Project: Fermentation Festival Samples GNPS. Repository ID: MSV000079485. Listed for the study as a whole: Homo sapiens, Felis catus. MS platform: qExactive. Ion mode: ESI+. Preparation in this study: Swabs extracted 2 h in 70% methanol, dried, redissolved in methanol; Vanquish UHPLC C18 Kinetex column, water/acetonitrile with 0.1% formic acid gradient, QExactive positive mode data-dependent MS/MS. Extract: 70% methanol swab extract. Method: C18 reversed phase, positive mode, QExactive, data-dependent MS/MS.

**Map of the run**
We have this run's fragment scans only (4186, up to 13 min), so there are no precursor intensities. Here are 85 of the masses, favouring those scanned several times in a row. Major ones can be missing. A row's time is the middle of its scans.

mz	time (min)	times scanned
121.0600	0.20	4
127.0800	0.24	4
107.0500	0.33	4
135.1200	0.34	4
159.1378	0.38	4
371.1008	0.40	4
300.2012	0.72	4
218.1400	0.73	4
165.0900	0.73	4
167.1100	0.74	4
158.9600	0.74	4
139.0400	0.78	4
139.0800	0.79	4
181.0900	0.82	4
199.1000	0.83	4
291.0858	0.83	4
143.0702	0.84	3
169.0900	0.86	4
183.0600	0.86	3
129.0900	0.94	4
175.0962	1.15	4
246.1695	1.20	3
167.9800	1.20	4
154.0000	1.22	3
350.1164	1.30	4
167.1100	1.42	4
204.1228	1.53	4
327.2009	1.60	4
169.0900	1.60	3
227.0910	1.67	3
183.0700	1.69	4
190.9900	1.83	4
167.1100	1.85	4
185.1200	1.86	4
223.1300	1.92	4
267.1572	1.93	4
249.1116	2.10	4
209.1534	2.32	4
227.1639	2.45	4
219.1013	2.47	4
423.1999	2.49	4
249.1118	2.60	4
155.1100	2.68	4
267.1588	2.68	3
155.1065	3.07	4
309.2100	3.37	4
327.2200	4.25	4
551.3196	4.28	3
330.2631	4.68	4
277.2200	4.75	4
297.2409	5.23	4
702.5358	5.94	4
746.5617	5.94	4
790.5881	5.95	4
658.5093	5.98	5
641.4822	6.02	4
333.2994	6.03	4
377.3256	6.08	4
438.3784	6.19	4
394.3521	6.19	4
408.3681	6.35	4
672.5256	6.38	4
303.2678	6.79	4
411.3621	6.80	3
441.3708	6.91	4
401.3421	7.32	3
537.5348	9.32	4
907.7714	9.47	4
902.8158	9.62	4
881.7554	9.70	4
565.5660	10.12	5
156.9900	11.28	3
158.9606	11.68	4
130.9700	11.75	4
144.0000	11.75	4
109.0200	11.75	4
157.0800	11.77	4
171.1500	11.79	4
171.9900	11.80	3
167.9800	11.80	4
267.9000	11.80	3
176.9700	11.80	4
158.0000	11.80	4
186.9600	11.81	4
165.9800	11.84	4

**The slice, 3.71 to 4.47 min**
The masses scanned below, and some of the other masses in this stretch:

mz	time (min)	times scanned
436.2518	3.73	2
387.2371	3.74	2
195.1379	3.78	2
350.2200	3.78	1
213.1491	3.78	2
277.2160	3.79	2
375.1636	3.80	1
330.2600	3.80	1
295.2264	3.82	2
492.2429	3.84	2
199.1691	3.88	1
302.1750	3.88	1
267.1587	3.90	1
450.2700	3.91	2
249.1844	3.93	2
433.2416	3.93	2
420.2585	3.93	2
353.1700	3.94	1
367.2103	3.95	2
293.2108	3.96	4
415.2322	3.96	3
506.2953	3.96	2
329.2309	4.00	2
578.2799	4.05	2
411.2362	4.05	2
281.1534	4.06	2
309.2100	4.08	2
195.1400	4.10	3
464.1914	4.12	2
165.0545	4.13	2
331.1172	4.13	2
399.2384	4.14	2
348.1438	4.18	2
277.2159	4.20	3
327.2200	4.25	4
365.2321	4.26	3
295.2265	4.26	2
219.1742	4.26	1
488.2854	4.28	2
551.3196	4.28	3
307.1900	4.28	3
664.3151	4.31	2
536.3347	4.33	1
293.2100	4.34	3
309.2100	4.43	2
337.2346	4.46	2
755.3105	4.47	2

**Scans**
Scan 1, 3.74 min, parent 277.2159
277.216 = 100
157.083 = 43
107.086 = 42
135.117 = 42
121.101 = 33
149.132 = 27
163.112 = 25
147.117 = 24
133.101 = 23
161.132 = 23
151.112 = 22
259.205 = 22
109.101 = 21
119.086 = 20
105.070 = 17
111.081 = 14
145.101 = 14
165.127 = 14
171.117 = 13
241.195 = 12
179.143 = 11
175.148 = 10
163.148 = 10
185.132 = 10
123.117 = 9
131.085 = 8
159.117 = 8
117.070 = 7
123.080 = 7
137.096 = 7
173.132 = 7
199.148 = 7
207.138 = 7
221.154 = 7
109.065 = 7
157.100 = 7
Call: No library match. No confident formula. Small ions: 173.132 C13H17+, 165.127 C11H17O+, 163.148 C12H19+, 163.112 C11H15O+, 161.132 C12H17+, 159.117 C12H15+, 151.112 C10H15O+, 149.132 C11H17+, 147.117 C11H15+, 145.101 C11H13+, 137.096 C9H13O+, 135.117 C10H15+, 133.101 C10H13+, 131.085 C10H11+, 123.117 C9H15+, 123.080 C8H11O+, 119.086 C9H11+, 117.070 C9H9+, 111.081 C7H11O+, 109.101 C8H13+, 109.065 C7H9O+, 107.086 C8H11+, 105.070 C8H9+.

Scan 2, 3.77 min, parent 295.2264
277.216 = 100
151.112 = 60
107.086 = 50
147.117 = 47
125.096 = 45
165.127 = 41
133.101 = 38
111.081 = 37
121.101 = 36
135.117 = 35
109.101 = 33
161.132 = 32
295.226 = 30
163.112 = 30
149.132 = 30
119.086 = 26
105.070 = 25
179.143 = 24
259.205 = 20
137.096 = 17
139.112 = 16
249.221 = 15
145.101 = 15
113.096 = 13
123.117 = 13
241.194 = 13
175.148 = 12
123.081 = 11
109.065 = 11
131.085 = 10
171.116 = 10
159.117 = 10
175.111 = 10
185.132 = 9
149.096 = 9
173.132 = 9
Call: Tentative: FA 18:3;O (C18H30O3, [M+H]+). Compound class: fatty acid.
Assigned peaks: m/z 105.070 C8H9+ | m/z 107.086 C8H11+ | m/z 109.101 C8H13+ | m/z 111.081 C7H11O+ | m/z 119.086 C9H11+ | m/z 123.117 C9H15+ | m/z 131.085 C10H11+ | m/z 133.101 C10H13+ | m/z 135.117 C10H15+ | m/z 137.096 C9H13O+ | m/z 139.112 C9H15O+ | m/z 145.101 C11H13+ | m/z 147.117 C11H15+ | m/z 149.132 C11H17+ | m/z 151.112 C10H15O+ | m/z 159.117 C12H15+ | m/z 161.132 C12H17+ | m/z 163.112 C11H15O+ | m/z 165.127 C11H17O+ | m/z 175.148 C13H19+ | m/z 179.143 C12H19O+ | m/z 241.194 C18H25+ | m/z 249.221 C17H29O+ | m/z 259.205 C18H27O+ | m/z 277.216 C18H29O2+ | m/z 295.226 C18H31O3+ (precursor)

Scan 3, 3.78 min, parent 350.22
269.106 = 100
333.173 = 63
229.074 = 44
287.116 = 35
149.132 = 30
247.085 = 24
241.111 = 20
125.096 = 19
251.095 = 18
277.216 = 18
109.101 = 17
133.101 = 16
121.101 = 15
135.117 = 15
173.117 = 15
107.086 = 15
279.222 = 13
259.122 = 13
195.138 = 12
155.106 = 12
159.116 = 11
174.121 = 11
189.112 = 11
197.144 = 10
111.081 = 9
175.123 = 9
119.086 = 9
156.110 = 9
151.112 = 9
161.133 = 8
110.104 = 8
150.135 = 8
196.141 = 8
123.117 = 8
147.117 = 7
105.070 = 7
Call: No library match. No confident formula. Small ions: 173.117 C9H17O3+, 159.116 C12H15+, 155.106 C9H15O2+, 151.112 C10H15O+, 149.132 C11H17+, 147.117 C11H15+, 135.117 C10H15+, 133.101 C10H13+, 125.096 C8H13O+, 123.117 C9H15+, 119.086 C9H11+, 111.081 C7H11O+, 109.101 C8H13+, 107.086 C8H11+, 105.070 C8H9+.

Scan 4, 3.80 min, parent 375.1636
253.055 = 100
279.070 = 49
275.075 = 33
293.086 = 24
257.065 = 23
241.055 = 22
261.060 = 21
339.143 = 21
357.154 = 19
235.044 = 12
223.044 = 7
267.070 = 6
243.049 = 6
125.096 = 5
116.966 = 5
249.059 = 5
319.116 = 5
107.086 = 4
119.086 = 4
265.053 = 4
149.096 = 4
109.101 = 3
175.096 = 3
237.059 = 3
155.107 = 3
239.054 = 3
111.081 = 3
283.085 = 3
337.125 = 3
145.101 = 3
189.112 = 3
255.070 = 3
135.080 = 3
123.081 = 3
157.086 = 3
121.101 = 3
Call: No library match. No confident formula. Small ions: 125.096 C8H13O+.

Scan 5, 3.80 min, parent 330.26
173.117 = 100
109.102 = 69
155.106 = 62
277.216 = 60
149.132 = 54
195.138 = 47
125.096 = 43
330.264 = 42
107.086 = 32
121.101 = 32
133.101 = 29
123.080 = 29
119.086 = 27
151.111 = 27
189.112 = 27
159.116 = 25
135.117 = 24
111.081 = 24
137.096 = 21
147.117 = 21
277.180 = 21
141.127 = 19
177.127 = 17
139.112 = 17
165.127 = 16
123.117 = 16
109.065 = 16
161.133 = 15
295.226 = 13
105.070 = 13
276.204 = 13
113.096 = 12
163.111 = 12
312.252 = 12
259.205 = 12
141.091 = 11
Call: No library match. No confident formula. Small ions: 125.096 C8H13O+, 123.117 C9H15+, 123.080 C8H11O+, 119.086 C9H11+, 113.096 C7H13O+, 111.081 C7H11O+, 109.102 C8H13+, 109.065 C7H9O+, 107.086 C8H11+, 105.070 C8H9+.

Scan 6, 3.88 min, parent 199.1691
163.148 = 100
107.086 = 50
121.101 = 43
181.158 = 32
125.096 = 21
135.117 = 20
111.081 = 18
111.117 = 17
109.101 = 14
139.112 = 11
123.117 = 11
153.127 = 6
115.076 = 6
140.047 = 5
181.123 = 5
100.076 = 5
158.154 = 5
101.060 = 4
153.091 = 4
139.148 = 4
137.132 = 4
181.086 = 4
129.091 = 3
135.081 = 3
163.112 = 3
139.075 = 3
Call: Level 3: C12H22O2 | [M+H]+ | gamma-Dodecalactone or isomer | CCCCCCCCC1CCC(=O)O1.
Assigned peaks: m/z 101.060 C5H9O2+ | m/z 107.086 C8H11+ | m/z 109.101 C8H13+ | m/z 111.081 C7H11O+ | m/z 115.076 C6H11O2+ | m/z 123.117 C9H15+ | m/z 125.096 C8H13O+ | m/z 129.091 C7H13O2+ | m/z 135.117 C10H15+ | m/z 137.132 C10H17+ | m/z 139.112 C9H15O+ | m/z 163.148 C12H19+ | m/z 181.158 C12H21O+

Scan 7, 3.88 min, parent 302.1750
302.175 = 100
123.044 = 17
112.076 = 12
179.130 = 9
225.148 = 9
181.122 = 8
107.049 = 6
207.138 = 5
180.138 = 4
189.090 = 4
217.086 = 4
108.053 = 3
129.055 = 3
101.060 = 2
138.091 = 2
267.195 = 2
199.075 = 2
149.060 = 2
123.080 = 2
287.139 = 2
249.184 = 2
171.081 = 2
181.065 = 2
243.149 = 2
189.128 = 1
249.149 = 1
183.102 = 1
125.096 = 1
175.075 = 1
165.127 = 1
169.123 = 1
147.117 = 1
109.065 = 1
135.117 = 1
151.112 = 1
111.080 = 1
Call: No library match. No confident formula. Small ions: 138.091 C8H12NO+, 129.055 C6H9O3+, 125.096 C8H13O+, 123.080 C8H11O+, 123.044 C7H7O2+, 112.076 C6H10NO+, 107.049 C7H7O+, 101.060 C5H9O2+.

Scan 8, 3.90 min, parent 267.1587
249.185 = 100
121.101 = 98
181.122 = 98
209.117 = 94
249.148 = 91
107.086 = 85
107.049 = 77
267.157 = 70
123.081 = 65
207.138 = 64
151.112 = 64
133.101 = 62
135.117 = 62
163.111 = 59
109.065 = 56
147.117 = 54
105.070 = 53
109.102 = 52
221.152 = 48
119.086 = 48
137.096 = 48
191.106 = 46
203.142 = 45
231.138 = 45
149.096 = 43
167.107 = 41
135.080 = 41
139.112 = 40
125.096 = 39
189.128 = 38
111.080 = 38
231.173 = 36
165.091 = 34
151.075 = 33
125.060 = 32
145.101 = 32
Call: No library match. No confident formula. Small ions: 167.107 C10H15O2+, 165.091 C10H13O2+, 163.111 C11H15O+, 151.112 C10H15O+, 151.075 C9H11O2+, 149.096 C10H13O+, 147.117 C11H15+, 145.101 C11H13+, 139.112 C9H15O+, 137.096 C9H13O+, 135.117 C10H15+, 135.080 C9H11O+, 133.101 C10H13+, 125.096 C8H13O+, 125.060 C7H9O2+, 123.081 C8H11O+, 119.086 C9H11+, 111.080 C7H11O+, 109.102 C8H13+, 109.065 C7H9O+, 107.086 C8H11+, 107.049 C7H7O+, 105.070 C8H9+.

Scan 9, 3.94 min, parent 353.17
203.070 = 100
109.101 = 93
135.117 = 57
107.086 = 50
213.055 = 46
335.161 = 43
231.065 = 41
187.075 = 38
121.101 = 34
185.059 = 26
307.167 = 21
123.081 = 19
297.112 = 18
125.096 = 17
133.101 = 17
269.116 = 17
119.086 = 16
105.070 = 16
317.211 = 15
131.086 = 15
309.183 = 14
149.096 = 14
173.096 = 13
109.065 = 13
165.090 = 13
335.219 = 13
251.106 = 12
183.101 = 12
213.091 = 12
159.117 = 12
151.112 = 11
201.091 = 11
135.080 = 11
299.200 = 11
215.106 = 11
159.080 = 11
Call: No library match. No confident formula. Small ions: 159.117 C12H15+, 151.112 C10H15O+, 149.096 C10H13O+, 135.117 C10H15+, 135.080 C9H11O+, 133.101 C10H13+, 131.086 C10H11+, 125.096 C8H13O+, 123.081 C8H11O+, 119.086 C9H11+, 109.101 C8H13+, 109.065 C7H9O+, 107.086 C8H11+.

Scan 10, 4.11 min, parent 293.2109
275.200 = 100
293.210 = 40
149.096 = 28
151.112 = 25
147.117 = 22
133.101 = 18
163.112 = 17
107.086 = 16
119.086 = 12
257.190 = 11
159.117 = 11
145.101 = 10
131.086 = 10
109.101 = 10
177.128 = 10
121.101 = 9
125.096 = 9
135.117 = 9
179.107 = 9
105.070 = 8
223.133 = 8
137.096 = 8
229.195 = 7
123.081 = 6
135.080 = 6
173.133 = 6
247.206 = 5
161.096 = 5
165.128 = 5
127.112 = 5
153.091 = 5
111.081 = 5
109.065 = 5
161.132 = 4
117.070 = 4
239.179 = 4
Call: [M+H]+ of C18H28O3. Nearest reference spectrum 8-[3-oxo-2-[(E)-pent-2-enyl]cyclopenten-1-yl]octanoic acid, CCC=CCC1=C(CCCCCCCC(=O)O)CCC1=O; the fit is partial, so an isomer is as likely.
Assigned peaks: m/z 105.070 C8H9+ | m/z 107.086 C8H11+ | m/z 109.065 C7H9O+ | m/z 109.101 C8H13+ | m/z 117.070 C9H9+ | m/z 119.086 C9H11+ | m/z 123.081 C8H11O+ | m/z 131.086 C10H11+ | m/z 133.101 C10H13+ | m/z 135.080 C9H11O+ | m/z 145.101 C11H13+ | m/z 147.117 C11H15+ | m/z 149.096 C10H13O+ | m/z 151.112 C10H15O+ | m/z 159.117 C12H15+ | m/z 161.132 C12H17+ | m/z 163.112 C11H15O+ | m/z 173.133 C13H17+ | m/z 177.128 C12H17O+ | m/z 247.206 C17H27O+ | m/z 257.190 C18H25O+ | m/z 275.200 C18H27O2+ | m/z 293.210 C18H29O3+ (precursor)

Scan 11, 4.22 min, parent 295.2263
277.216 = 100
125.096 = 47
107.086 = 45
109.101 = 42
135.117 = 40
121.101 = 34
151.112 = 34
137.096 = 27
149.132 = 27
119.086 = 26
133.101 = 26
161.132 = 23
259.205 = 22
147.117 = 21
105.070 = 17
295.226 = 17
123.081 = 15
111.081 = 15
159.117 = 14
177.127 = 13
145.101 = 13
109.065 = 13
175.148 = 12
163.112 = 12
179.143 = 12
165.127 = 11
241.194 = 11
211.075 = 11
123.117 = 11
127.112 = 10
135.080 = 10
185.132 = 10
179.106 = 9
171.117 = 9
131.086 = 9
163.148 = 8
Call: [M+H]+ of C18H30O3. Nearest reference: FA 18:3;O; the fit is partial. Only the carbons, unsaturation and extra oxygens of the chain are known.
Assigned peaks: m/z 105.070 C8H9+ | m/z 107.086 C8H11+ | m/z 109.101 C8H13+ | m/z 111.081 C7H11O+ | m/z 119.086 C9H11+ | m/z 123.117 C9H15+ | m/z 131.086 C10H11+ | m/z 133.101 C10H13+ | m/z 135.117 C10H15+ | m/z 137.096 C9H13O+ | m/z 145.101 C11H13+ | m/z 147.117 C11H15+ | m/z 149.132 C11H17+ | m/z 151.112 C10H15O+ | m/z 159.117 C12H15+ | m/z 161.132 C12H17+ | m/z 163.112 C11H15O+ | m/z 163.148 C12H19+ | m/z 165.127 C11H17O+ | m/z 175.148 C13H19+ | m/z 177.127 C12H17O+ | m/z 179.143 C12H19O+ | m/z 241.194 C18H25+ | m/z 259.205 C18H27O+ | m/z 277.216 C18H29O2+ | m/z 295.226 C18H31O3+ (precursor)

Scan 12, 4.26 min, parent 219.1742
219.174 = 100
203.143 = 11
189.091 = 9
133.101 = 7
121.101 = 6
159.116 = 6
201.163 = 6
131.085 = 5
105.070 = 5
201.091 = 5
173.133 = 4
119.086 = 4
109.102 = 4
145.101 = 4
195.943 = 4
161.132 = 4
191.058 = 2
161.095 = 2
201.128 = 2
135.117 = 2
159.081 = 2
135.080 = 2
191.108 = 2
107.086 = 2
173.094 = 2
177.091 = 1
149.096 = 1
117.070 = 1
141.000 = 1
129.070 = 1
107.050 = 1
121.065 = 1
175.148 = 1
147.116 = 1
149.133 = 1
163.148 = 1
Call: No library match. No confident formula. Small ions: 173.133 C13H17+, 163.148 C12H19+, 159.116 C12H15+, 149.133 C11H17+, 149.096 C10H13O+, 145.101 C11H13+, 135.117 C10H15+, 135.080 C9H11O+, 133.101 C10H13+, 131.085 C10H11+, 121.065 C8H9O+, 119.086 C9H11+, 117.070 C9H9+, 109.102 C8H13+, 107.086 C8H11+, 107.050 C7H7O+, 105.070 C8H9+.

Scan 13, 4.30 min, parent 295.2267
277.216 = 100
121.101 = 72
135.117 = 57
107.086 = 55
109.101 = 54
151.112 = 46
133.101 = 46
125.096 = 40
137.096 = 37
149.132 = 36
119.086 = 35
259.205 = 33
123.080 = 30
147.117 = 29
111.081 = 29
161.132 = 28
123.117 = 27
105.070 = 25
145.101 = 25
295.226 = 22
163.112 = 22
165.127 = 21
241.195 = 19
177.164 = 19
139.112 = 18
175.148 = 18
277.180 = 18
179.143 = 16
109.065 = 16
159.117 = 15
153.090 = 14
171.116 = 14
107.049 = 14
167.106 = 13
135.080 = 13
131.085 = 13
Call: Level 3: C18H30O3 | [M+H]+ | FA 18:3;O or isomer. The places of the oxygens and of any double bond are not determined. Compound class: fatty acid.
Assigned peaks: m/z 105.070 C8H9+ | m/z 107.086 C8H11+ | m/z 109.101 C8H13+ | m/z 111.081 C7H11O+ | m/z 119.086 C9H11+ | m/z 123.117 C9H15+ | m/z 131.085 C10H11+ | m/z 133.101 C10H13+ | m/z 135.117 C10H15+ | m/z 137.096 C9H13O+ | m/z 139.112 C9H15O+ | m/z 145.101 C11H13+ | m/z 147.117 C11H15+ | m/z 149.132 C11H17+ | m/z 151.112 C10H15O+ | m/z 159.117 C12H15+ | m/z 161.132 C12H17+ | m/z 163.112 C11H15O+ | m/z 165.127 C11H17O+ | m/z 175.148 C13H19+ | m/z 179.143 C12H19O+ | m/z 241.195 C18H25+ | m/z 259.205 C18H27O+ | m/z 277.216 C18H29O2+ | m/z 295.226 C18H31O3+ (precursor)

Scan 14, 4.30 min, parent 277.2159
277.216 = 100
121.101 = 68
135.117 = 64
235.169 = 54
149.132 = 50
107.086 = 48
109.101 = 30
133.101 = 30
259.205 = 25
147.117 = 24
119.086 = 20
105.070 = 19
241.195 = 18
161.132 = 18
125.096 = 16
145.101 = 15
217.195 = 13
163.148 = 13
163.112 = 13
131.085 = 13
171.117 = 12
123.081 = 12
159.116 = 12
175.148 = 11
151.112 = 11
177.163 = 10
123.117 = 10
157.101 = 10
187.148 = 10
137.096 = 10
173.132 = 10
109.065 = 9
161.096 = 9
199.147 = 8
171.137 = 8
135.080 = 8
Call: C18H28O2, [M+H]+: FA 18:4 or an isomer (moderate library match). Double-bond position and branching are not determined. Compound class: fatty acid.
Assigned peaks: m/z 105.070 C8H9+ | m/z 107.086 C8H11+ | m/z 109.101 C8H13+ | m/z 119.086 C9H11+ | m/z 123.117 C9H15+ | m/z 125.096 C8H13O+ | m/z 133.101 C10H13+ | m/z 135.117 C10H15+ | m/z 145.101 C11H13+ | m/z 147.117 C11H15+ | m/z 149.132 C11H17+ | m/z 151.112 C10H15O+ | m/z 159.116 C12H15+ | m/z 161.132 C12H17+ | m/z 163.112 C11H15O+ | m/z 163.148 C12H19+ | m/z 173.132 C13H17+ | m/z 175.148 C13H19+ | m/z 187.148 C14H19+ | m/z 199.147 C15H19+ | m/z 217.195 C16H25+ | m/z 235.169 C15H23O2+ | m/z 241.195 C18H25+ | m/z 259.205 C18H27O+ | m/z 277.216 C18H29O2+ (precursor)

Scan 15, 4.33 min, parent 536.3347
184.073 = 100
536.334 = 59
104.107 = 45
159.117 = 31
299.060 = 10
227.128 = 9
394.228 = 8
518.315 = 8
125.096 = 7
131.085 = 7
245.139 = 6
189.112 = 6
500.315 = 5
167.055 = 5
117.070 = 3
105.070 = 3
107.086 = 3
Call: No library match. No confident formula. Small ions: 159.117 C12H15+, 131.085 C10H11+, 125.096 C8H13O+, 104.107 C5H14NO+.

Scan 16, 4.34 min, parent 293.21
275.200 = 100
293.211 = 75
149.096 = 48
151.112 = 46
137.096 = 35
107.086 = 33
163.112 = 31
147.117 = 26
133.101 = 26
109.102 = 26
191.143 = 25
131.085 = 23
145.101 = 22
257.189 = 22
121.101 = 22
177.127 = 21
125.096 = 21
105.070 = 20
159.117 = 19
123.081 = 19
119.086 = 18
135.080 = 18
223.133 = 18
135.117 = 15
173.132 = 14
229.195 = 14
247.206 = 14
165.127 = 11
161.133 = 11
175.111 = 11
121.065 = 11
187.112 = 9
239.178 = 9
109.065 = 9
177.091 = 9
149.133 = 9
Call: Formula C18H28O3, ion [M+H]+. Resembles 8-[3-oxo-2-[(E)-pent-2-enyl]cyclopenten-1-yl]octanoic acid (C(C)C=CCC1=C(CCCCCCCC(=O)O)CCC1=O) but not peak for peak; possibly an isomer.
Assigned peaks: m/z 105.070 C8H9+ | m/z 107.086 C8H11+ | m/z 109.065 C7H9O+ | m/z 109.102 C8H13+ | m/z 119.086 C9H11+ | m/z 121.065 C8H9O+ | m/z 123.081 C8H11O+ | m/z 131.085 C10H11+ | m/z 133.101 C10H13+ | m/z 135.080 C9H11O+ | m/z 145.101 C11H13+ | m/z 147.117 C11H15+ | m/z 149.096 C10H13O+ | m/z 151.112 C10H15O+ | m/z 159.117 C12H15+ | m/z 161.133 C12H17+ | m/z 163.112 C11H15O+ | m/z 173.132 C13H17+ | m/z 177.127 C12H17O+ | m/z 191.143 C13H19O+ | m/z 247.206 C17H27O+ | m/z 257.189 C18H25O+ | m/z 275.200 C18H27O2+ | m/z 293.211 C18H29O3+ (precursor)

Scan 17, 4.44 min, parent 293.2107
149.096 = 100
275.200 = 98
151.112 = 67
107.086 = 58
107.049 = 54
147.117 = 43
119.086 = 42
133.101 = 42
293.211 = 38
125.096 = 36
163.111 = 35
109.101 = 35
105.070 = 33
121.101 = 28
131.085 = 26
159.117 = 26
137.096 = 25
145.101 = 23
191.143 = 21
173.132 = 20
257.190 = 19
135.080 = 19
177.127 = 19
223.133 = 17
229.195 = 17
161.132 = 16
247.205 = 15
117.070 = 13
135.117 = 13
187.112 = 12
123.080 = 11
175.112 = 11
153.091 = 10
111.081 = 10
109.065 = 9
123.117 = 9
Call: [M+H]+ of C18H28O3. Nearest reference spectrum 8-[3-oxo-2-[(E)-pent-2-enyl]cyclopenten-1-yl]octanoic acid, C(CCCCC1=C(CC=CCC)C(=O)CC1)CCC(=O)O; the fit is partial, so an isomer is as likely. Belongs to Fatty Acyls.
Assigned peaks: m/z 105.070 C8H9+ | m/z 107.086 C8H11+ | m/z 109.065 C7H9O+ | m/z 109.101 C8H13+ | m/z 117.070 C9H9+ | m/z 119.086 C9H11+ | m/z 123.080 C8H11O+ | m/z 123.117 C9H15+ | m/z 131.085 C10H11+ | m/z 133.101 C10H13+ | m/z 135.080 C9H11O+ | m/z 135.117 C10H15+ | m/z 145.101 C11H13+ | m/z 147.117 C11H15+ | m/z 149.096 C10H13O+ | m/z 151.112 C10H15O+ | m/z 159.117 C12H15+ | m/z 161.132 C12H17+ | m/z 163.111 C11H15O+ | m/z 173.132 C13H17+ | m/z 177.127 C12H17O+ | m/z 191.143 C13H19O+ | m/z 247.205 C17H27O+ | m/z 257.190 C18H25O+ | m/z 275.200 C18H27O2+ | m/z 293.211 C18H29O3+ (precursor)

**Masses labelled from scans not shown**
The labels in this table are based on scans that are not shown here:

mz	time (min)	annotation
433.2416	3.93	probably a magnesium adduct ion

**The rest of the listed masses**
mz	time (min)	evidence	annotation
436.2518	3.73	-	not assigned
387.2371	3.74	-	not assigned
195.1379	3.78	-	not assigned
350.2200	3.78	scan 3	not assigned
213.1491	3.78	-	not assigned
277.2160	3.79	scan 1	not assigned
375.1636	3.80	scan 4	not assigned
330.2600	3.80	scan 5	not assigned
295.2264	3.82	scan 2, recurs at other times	tentatively FA 18:3;O or an isomer, C18H30O3 [M+H]+ (perhaps background, or a peak's tail)
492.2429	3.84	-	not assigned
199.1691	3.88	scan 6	tentatively gamma-Dodecalactone or an isomer, C12H22O2 [M+H]+
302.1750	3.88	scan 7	not assigned
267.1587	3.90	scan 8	not assigned
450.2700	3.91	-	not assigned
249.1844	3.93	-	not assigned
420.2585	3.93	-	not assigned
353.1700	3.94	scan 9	not assigned
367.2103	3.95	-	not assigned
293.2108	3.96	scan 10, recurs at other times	tentatively 8-[3-oxo-2-[(E)-pent-2-enyl]cyclopenten-1-yl]octanoic acid or an isomer, C18H28O3 [M+H]+ (perhaps background, or a peak's tail)
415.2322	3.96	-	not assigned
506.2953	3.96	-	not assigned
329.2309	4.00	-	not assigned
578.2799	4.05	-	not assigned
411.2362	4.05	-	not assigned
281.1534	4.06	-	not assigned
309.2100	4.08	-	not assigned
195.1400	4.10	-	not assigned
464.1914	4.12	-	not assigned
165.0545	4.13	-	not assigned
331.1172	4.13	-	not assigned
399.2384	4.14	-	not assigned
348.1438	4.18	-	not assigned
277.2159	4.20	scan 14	tentatively FA 18:4 or an isomer, C18H28O2 [M+H]+
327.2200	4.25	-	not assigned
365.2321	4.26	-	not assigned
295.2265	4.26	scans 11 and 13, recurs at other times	tentatively FA 18:3;O or an isomer, C18H30O3 [M+H]+ (perhaps background, or a peak's tail)
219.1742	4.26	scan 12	not assigned
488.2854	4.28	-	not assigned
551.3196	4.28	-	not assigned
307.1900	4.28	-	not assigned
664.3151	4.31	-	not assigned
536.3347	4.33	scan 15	not assigned
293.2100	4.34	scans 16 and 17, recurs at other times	tentatively 8-[3-oxo-2-[(E)-pent-2-enyl]cyclopenten-1-yl]octanoic acid or an isomer, C18H28O3 [M+H]+ (perhaps background, or a peak's tail)
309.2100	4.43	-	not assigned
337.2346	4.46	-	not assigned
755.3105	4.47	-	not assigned